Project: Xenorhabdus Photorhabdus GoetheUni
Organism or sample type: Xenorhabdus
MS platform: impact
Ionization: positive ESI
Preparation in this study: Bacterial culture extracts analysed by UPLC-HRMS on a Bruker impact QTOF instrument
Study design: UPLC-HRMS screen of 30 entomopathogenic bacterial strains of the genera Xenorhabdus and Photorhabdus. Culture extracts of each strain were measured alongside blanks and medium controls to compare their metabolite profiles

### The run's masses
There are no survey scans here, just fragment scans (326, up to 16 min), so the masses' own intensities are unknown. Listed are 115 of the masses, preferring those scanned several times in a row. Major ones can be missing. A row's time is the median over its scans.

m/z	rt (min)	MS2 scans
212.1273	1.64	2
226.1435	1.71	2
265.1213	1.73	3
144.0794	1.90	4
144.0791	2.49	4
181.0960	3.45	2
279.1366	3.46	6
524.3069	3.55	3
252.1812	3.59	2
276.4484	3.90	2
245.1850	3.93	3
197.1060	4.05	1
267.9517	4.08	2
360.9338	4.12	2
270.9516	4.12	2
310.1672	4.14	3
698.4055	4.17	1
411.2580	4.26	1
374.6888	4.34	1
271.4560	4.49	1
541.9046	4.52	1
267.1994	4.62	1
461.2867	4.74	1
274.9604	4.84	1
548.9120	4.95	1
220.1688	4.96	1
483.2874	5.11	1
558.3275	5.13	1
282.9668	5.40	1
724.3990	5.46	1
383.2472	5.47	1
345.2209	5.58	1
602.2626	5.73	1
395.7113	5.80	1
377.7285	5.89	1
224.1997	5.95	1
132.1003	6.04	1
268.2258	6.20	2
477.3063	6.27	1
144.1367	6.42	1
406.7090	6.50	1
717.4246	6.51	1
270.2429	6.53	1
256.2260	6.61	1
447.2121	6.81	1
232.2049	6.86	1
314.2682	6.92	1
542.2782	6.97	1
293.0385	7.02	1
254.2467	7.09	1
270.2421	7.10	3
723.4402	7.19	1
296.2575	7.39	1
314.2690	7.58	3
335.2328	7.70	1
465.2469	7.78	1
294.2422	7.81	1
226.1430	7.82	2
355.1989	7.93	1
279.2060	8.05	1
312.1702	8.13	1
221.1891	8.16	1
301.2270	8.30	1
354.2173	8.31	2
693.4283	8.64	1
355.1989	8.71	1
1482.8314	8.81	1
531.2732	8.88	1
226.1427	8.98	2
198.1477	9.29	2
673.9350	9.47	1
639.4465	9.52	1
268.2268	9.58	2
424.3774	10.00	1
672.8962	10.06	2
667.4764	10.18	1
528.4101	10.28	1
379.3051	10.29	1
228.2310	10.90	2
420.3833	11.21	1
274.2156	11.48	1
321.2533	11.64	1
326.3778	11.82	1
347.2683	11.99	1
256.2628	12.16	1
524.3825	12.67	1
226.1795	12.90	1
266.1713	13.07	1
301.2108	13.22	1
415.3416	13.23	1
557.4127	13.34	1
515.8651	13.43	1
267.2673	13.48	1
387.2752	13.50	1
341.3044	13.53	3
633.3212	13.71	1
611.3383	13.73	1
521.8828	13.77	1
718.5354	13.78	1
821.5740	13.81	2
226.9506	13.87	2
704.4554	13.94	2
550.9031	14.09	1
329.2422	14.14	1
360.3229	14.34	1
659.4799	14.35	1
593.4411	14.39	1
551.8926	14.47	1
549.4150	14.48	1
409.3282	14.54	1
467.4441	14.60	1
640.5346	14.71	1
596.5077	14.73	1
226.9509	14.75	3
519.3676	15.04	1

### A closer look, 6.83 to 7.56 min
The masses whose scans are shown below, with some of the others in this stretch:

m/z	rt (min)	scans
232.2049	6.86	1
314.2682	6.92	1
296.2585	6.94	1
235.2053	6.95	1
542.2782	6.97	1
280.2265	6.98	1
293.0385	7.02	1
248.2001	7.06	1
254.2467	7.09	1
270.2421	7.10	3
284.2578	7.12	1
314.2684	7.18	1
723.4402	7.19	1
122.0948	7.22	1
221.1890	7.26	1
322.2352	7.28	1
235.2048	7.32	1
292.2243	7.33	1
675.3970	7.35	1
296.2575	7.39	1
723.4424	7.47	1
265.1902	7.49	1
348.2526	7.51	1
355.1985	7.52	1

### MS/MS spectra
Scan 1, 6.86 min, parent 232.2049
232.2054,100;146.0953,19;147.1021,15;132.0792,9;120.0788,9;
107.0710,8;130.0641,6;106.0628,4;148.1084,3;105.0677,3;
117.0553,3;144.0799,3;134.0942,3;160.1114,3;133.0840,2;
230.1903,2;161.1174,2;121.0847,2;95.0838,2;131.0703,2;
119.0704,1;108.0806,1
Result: Ion C16H26N+, likely [M+H]+ of C16H25N; structure open. (p = 0.84).
Fragment ions: m/z 95.0838 C7H11+; m/z 105.0677 C8H9+; m/z 106.0628 C7H8N+; m/z 108.0806 C7H10N+; m/z 120.0788 C8H10N+; m/z 132.0792 C9H10N+; m/z 134.0942 C9H12N+; m/z 146.0953 C10H12N+; m/z 160.1114 C11H14N+; m/z 232.2054 C16H26N+ precursor

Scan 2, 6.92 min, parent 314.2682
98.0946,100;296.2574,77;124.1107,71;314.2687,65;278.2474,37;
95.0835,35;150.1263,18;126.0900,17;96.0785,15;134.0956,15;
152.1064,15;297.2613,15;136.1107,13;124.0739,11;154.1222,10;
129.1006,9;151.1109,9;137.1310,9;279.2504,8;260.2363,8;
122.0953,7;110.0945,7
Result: Ion C18H36NO3+, likely [M+H]+ of C18H35NO3; structure open. (p = 0.85).
Fragment ions: m/z 95.0835 C7H11+; m/z 96.0785 C6H10N+; m/z 98.0946 C6H12N+; m/z 110.0945 C7H12N+; m/z 122.0953 C8H12N+; m/z 124.0739 C7H10NO+; m/z 124.1107 C8H14N+; m/z 126.0900 C7H12NO+; m/z 134.0956 C9H12N+; m/z 136.1107 C9H14N+; m/z 137.1310 C10H17+; m/z 150.1263 C10H16N+; m/z 151.1109 C10H15O+; m/z 152.1064 C9H14NO+; m/z 154.1222 C9H16NO+; m/z 260.2363 C18H30N+; m/z 278.2474 C18H32NO+; m/z 296.2574 C18H34NO2+; m/z 314.2687 C18H36NO3+ precursor

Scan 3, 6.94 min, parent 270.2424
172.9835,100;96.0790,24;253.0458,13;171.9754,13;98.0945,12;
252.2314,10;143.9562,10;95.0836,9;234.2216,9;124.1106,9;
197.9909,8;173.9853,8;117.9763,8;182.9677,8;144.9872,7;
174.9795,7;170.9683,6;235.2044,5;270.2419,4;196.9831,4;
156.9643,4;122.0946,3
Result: Ion C16H32NO2+, likely [M+H]+ of C16H31NO2; structure open. Some main peaks are unassigned, so the spectrum may be mixed.

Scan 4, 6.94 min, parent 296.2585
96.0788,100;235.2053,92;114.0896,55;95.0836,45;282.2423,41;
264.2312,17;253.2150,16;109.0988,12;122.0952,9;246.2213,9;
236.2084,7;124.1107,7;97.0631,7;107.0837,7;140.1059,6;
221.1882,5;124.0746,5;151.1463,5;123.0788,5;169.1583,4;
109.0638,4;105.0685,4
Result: Tentative composition C18H34NO2+. Another ion of the same compound would help confirm this. (p = 0.80).
Fragment ions: m/z 95.0836 C7H11+; m/z 96.0788 C6H10N+; m/z 97.0631 C6H9O+; m/z 105.0685 C8H9+; m/z 107.0837 C8H11+; m/z 109.0638 C7H9O+; m/z 109.0988 C8H13+; m/z 114.0896 C6H12NO+; m/z 122.0952 C8H12N+; m/z 123.0788 C8H11O+; m/z 124.0746 C7H10NO+; m/z 124.1107 C8H14N+; m/z 140.1059 C8H14NO+; m/z 151.1463 C11H19+; m/z 169.1583 C11H21O+; m/z 221.1882 C15H25O+; m/z 235.2053 C16H27O+; m/z 246.2213 C17H28N+; m/z 253.2150 C16H29O2+; m/z 264.2312 C17H30NO+; m/z 282.2423 C17H32NO2+

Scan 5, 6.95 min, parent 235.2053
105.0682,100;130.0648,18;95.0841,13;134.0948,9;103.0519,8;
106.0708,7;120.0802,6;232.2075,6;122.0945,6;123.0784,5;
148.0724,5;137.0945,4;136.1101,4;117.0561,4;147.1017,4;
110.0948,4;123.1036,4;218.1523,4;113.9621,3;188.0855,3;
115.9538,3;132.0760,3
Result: Tentative composition C16H27O+. Possibly formed in the source. (p = 0.69).
Fragment ions: m/z 95.0841 C7H11+; m/z 103.0519 C8H7+; m/z 105.0682 C8H9+; m/z 123.0784 C8H11O+; m/z 137.0945 C9H13O+

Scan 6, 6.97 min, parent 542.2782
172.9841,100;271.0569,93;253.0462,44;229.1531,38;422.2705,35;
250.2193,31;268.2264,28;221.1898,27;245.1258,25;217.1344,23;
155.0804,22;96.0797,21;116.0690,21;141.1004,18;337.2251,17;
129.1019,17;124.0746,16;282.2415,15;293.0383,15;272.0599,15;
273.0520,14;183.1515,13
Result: Low-mass fragments fit 116.0690 C5H10NO2+. Formula: undetermined. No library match.

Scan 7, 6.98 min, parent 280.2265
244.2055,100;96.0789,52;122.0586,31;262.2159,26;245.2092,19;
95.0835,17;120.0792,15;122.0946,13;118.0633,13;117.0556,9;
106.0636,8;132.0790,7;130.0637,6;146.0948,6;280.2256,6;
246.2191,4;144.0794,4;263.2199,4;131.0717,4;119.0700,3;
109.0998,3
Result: Ion C17H30NO2+, likely [M+H]+ of C17H29NO2; structure open. (p = 0.82).
Fragment ions: m/z 95.0835 C7H11+; m/z 96.0789 C6H10N+; m/z 106.0636 C7H8N+; m/z 118.0633 C8H8N+; m/z 120.0792 C8H10N+; m/z 122.0586 C7H8NO+; m/z 122.0946 C8H12N+; m/z 130.0637 C9H8N+; m/z 132.0790 C9H10N+; m/z 144.0794 C10H10N+; m/z 146.0948 C10H12N+; m/z 244.2055 C17H26N+; m/z 262.2159 C17H28NO+; m/z 280.2256 C17H30NO2+ precursor

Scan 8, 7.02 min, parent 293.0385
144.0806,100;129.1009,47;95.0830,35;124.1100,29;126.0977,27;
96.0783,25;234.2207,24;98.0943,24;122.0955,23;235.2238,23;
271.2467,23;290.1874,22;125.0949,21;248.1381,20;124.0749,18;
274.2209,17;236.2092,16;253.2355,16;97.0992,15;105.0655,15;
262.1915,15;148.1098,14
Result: Low-mass fragments fit 98.0943 C6H12N+, 97.0992 C7H13+. Formula: undetermined. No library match.

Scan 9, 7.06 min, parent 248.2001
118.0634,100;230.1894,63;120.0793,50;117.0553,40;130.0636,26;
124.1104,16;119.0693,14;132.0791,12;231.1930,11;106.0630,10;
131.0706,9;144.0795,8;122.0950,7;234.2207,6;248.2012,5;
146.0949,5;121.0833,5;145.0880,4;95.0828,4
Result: Composition C16H26NO+; not identified further. (p = 1.00).
Fragment ions: m/z 106.0630 C7H8N+; m/z 118.0634 C8H8N+; m/z 120.0793 C8H10N+; m/z 122.0950 C8H12N+; m/z 124.1104 C8H14N+; m/z 130.0636 C9H8N+; m/z 132.0791 C9H10N+; m/z 146.0949 C10H12N+; m/z 230.1894 C16H24N+; m/z 248.2012 C16H26NO+ precursor

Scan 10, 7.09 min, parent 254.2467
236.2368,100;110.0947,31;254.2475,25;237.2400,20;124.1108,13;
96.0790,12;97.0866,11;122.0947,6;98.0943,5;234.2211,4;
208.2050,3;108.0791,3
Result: Composition C16H32NO+; not identified further. (p = 0.99).
Fragment ions: m/z 96.0790 C6H10N+; m/z 98.0943 C6H12N+; m/z 110.0947 C7H12N+; m/z 122.0947 C8H12N+; m/z 124.1108 C8H14N+; m/z 236.2368 C16H30N+; m/z 254.2475 C16H32NO+ precursor

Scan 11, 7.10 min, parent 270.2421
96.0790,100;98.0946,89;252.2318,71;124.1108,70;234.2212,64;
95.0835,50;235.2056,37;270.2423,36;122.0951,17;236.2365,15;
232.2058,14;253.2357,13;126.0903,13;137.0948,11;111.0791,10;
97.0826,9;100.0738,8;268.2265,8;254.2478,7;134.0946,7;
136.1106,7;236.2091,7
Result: Composition C16H32NO2+; not identified further. (p = 1.00).
Fragment ions: m/z 95.0835 C7H11+; m/z 96.0790 C6H10N+; m/z 98.0946 C6H12N+; m/z 100.0738 C5H10NO+; m/z 111.0791 C7H11O+; m/z 122.0951 C8H12N+; m/z 124.1108 C8H14N+; m/z 126.0903 C7H12NO+; m/z 134.0946 C9H12N+; m/z 136.1106 C9H14N+; m/z 137.0948 C9H13O+; m/z 234.2212 C16H28N+; m/z 235.2056 C16H27O+; m/z 252.2318 C16H30NO+; m/z 270.2423 C16H32NO2+ precursor

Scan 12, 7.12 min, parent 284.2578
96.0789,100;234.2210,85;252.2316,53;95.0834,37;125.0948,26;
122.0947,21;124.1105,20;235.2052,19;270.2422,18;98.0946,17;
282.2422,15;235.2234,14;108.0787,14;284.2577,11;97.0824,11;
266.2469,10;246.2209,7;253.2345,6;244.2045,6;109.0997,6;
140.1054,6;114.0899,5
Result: Ion C17H34NO2+, likely [M+H]+ of C17H33NO2; structure open. (p = 0.76).
Fragment ions: m/z 95.0834 C7H11+; m/z 96.0789 C6H10N+; m/z 98.0946 C6H12N+; m/z 108.0787 C7H10N+; m/z 109.0997 C8H13+; m/z 114.0899 C6H12NO+; m/z 122.0947 C8H12N+; m/z 124.1105 C8H14N+; m/z 125.0948 C8H13O+; m/z 140.1054 C8H14NO+; m/z 234.2210 C16H28N+; m/z 235.2052 C16H27O+; m/z 252.2316 C16H30NO+; m/z 266.2469 C17H32NO+; m/z 270.2422 C16H32NO2+; m/z 284.2577 C17H34NO2+ precursor

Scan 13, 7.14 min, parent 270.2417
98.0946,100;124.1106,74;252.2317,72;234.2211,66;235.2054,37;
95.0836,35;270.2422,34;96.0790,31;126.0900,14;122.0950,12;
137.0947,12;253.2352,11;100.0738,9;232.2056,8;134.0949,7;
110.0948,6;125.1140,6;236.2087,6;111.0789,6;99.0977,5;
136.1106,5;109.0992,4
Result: Composition C16H32NO2+; not identified further. (p = 1.00).
Fragment ions: m/z 95.0836 C7H11+; m/z 96.0790 C6H10N+; m/z 98.0946 C6H12N+; m/z 100.0738 C5H10NO+; m/z 109.0992 C8H13+; m/z 110.0948 C7H12N+; m/z 111.0789 C7H11O+; m/z 122.0950 C8H12N+; m/z 124.1106 C8H14N+; m/z 126.0900 C7H12NO+; m/z 134.0949 C9H12N+; m/z 136.1106 C9H14N+; m/z 137.0947 C9H13O+; m/z 234.2211 C16H28N+; m/z 235.2054 C16H27O+; m/z 252.2317 C16H30NO+; m/z 270.2422 C16H32NO2+ precursor

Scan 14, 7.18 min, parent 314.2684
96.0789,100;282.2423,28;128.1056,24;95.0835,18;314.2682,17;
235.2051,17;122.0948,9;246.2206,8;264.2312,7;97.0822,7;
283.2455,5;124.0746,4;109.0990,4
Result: Ion C18H36NO3+, likely [M+H]+ of C18H35NO3; structure open. (p = 0.95).
Fragment ions: m/z 95.0835 C7H11+; m/z 96.0789 C6H10N+; m/z 122.0948 C8H12N+; m/z 124.0746 C7H10NO+; m/z 128.1056 C7H14NO+; m/z 235.2051 C16H27O+; m/z 246.2206 C17H28N+; m/z 264.2312 C17H30NO+; m/z 282.2423 C17H32NO2+; m/z 314.2682 C18H36NO3+ precursor

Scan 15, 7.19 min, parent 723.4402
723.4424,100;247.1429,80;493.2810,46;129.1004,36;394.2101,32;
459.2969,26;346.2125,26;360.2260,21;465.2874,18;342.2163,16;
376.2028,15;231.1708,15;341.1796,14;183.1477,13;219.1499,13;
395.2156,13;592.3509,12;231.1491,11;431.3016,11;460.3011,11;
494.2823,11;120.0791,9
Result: Ion C39H59N6O7+, likely [M+H]+ of C39H58N6O7; structure open. (p = 0.77).
Fragment ions: m/z 120.0791 C8H10N+; m/z 129.1004 C6H13N2O+; m/z 183.1477 C10H19N2O+; m/z 231.1491 C14H19N2O+; m/z 723.4424 C39H59N6O7+ precursor

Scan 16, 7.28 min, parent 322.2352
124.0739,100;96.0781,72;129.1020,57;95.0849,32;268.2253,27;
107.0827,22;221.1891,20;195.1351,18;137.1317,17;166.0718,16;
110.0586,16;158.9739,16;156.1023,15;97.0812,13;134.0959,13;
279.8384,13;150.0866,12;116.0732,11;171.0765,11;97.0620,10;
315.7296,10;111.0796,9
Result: Tentative composition C19H32NO3+. (p = 0.87).
Fragment ions: m/z 95.0849 C7H11+; m/z 96.0781 C6H10N+; m/z 107.0827 C8H11+; m/z 110.0586 C6H8NO+; m/z 111.0796 C7H11O+; m/z 124.0739 C7H10NO+; m/z 134.0959 C9H12N+; m/z 137.1317 C10H17+; m/z 195.1351 C12H19O2+; m/z 221.1891 C15H25O+; m/z 268.2253 C16H30NO2+
Chance of each structure for C19H28O3 [M+NH4]+: 10% 6beta-hydroxytestosterone, CC12CCC(=O)C=C1C(O)CC1C2CCC2(C)C(O)CCC12; 90% none of these

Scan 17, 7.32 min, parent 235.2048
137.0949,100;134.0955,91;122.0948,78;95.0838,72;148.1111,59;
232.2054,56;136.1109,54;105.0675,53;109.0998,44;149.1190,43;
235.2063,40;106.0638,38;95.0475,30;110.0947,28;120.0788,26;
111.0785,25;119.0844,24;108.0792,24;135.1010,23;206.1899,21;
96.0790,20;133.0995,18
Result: Formula: undetermined. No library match.

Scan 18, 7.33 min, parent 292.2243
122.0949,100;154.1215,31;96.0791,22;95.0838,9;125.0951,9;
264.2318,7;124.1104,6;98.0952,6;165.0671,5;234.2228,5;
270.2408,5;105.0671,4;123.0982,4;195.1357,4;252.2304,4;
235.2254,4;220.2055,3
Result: Formula candidates: C18H30NO2+ 0.69. If right, neutral C18H29NO2, [M+H]+. Assuming C18H30NO2+: fragments: 264.2318 C17H30NO+, 154.1215 C9H16NO+, 125.0951 C8H13O+, 124.1104 C8H14N+, 122.0949 C8H12N+, 105.0671 C8H9+, 98.0952 C6H12N+, 96.0791 C6H10N+, 95.0838 C7H11+. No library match.

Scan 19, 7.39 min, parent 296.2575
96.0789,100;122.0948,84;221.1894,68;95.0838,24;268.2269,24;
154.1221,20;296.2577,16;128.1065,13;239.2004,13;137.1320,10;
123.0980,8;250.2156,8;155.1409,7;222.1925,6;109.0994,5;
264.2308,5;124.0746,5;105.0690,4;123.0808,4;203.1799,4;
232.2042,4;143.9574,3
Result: Ion C18H34NO2+, likely [M+H]+ of C18H33NO2; structure open. (p = 0.73).
Fragment ions: m/z 95.0838 C7H11+; m/z 96.0789 C6H10N+; m/z 105.0690 C8H9+; m/z 109.0994 C8H13+; m/z 122.0948 C8H12N+; m/z 123.0808 C8H11O+; m/z 124.0746 C7H10NO+; m/z 128.1065 C7H14NO+; m/z 137.1320 C10H17+; m/z 154.1221 C9H16NO+; m/z 155.1409 C10H19O+; m/z 221.1894 C15H25O+; m/z 239.2004 C15H27O2+; m/z 250.2156 C16H28NO+; m/z 264.2308 C17H30NO+; m/z 268.2269 C16H30NO2+; m/z 296.2577 C18H34NO2+ precursor

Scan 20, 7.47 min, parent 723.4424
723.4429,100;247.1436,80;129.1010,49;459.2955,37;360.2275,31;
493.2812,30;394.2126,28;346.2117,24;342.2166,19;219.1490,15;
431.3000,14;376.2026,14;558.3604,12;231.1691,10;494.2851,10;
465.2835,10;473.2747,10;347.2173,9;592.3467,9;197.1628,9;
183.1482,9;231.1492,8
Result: Ion C39H59N6O7+, likely [M+H]+ of C39H58N6O7; structure open. (p = 0.77).
Fragment ions: m/z 129.1010 C6H13N2O+; m/z 183.1482 C10H19N2O+; m/z 197.1628 C11H21N2O+; m/z 219.1490 C13H19N2O+; m/z 231.1492 C14H19N2O+; m/z 231.1691 C11H23N2O3+; m/z 723.4429 C39H59N6O7+ precursor

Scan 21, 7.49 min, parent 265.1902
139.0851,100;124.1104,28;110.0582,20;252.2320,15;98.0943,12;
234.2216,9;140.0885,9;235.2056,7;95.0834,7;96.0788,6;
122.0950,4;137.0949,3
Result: Low-mass fragments fit 98.0943 C6H12N+. Formula candidates: C15H25N2O2+ 0.23. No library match.

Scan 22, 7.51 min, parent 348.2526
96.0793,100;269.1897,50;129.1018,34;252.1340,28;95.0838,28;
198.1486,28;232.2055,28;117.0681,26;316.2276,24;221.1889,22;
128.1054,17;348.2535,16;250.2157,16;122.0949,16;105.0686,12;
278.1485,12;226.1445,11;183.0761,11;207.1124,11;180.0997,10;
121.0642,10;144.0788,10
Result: Neutral losses: CH4O to 316.2276. Formula: undetermined. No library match.

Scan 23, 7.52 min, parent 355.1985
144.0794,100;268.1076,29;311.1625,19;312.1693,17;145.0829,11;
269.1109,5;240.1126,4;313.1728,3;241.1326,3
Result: Tentative composition C21H27N2O3+. (p = 0.88). Likely class: Indoles and derivatives.
Fragment ions: m/z 144.0794 C10H10N+; m/z 311.1625 C20H23O3+

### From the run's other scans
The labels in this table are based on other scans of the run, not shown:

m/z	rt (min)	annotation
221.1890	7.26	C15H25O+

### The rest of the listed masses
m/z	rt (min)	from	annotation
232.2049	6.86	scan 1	probably C16H25N [M+H]+
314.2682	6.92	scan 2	probably C18H35NO3 [M+H]+
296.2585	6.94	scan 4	tentatively C18H34NO2+
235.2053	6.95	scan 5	tentatively C16H27O+
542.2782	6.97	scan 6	unknown
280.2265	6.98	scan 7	probably C17H29NO2 [M+H]+
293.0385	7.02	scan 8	unknown
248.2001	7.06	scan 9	C16H26NO+
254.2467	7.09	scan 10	C16H32NO+
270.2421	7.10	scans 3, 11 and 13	probably C16H31NO2 [M+H]+ (the spectrum may be mixed)
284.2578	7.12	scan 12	probably C17H33NO2 [M+H]+
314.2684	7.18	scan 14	probably C18H35NO3 [M+H]+
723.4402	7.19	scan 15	probably C39H58N6O7 [M+H]+
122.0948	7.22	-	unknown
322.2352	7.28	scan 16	tentatively C19H32NO3+
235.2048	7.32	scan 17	unknown
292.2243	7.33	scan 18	unknown
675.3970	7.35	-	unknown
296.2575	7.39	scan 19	probably C18H33NO2 [M+H]+
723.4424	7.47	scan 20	probably C39H58N6O7 [M+H]+
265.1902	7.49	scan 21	unknown
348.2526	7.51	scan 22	unknown
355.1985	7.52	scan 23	tentatively C21H27N2O3+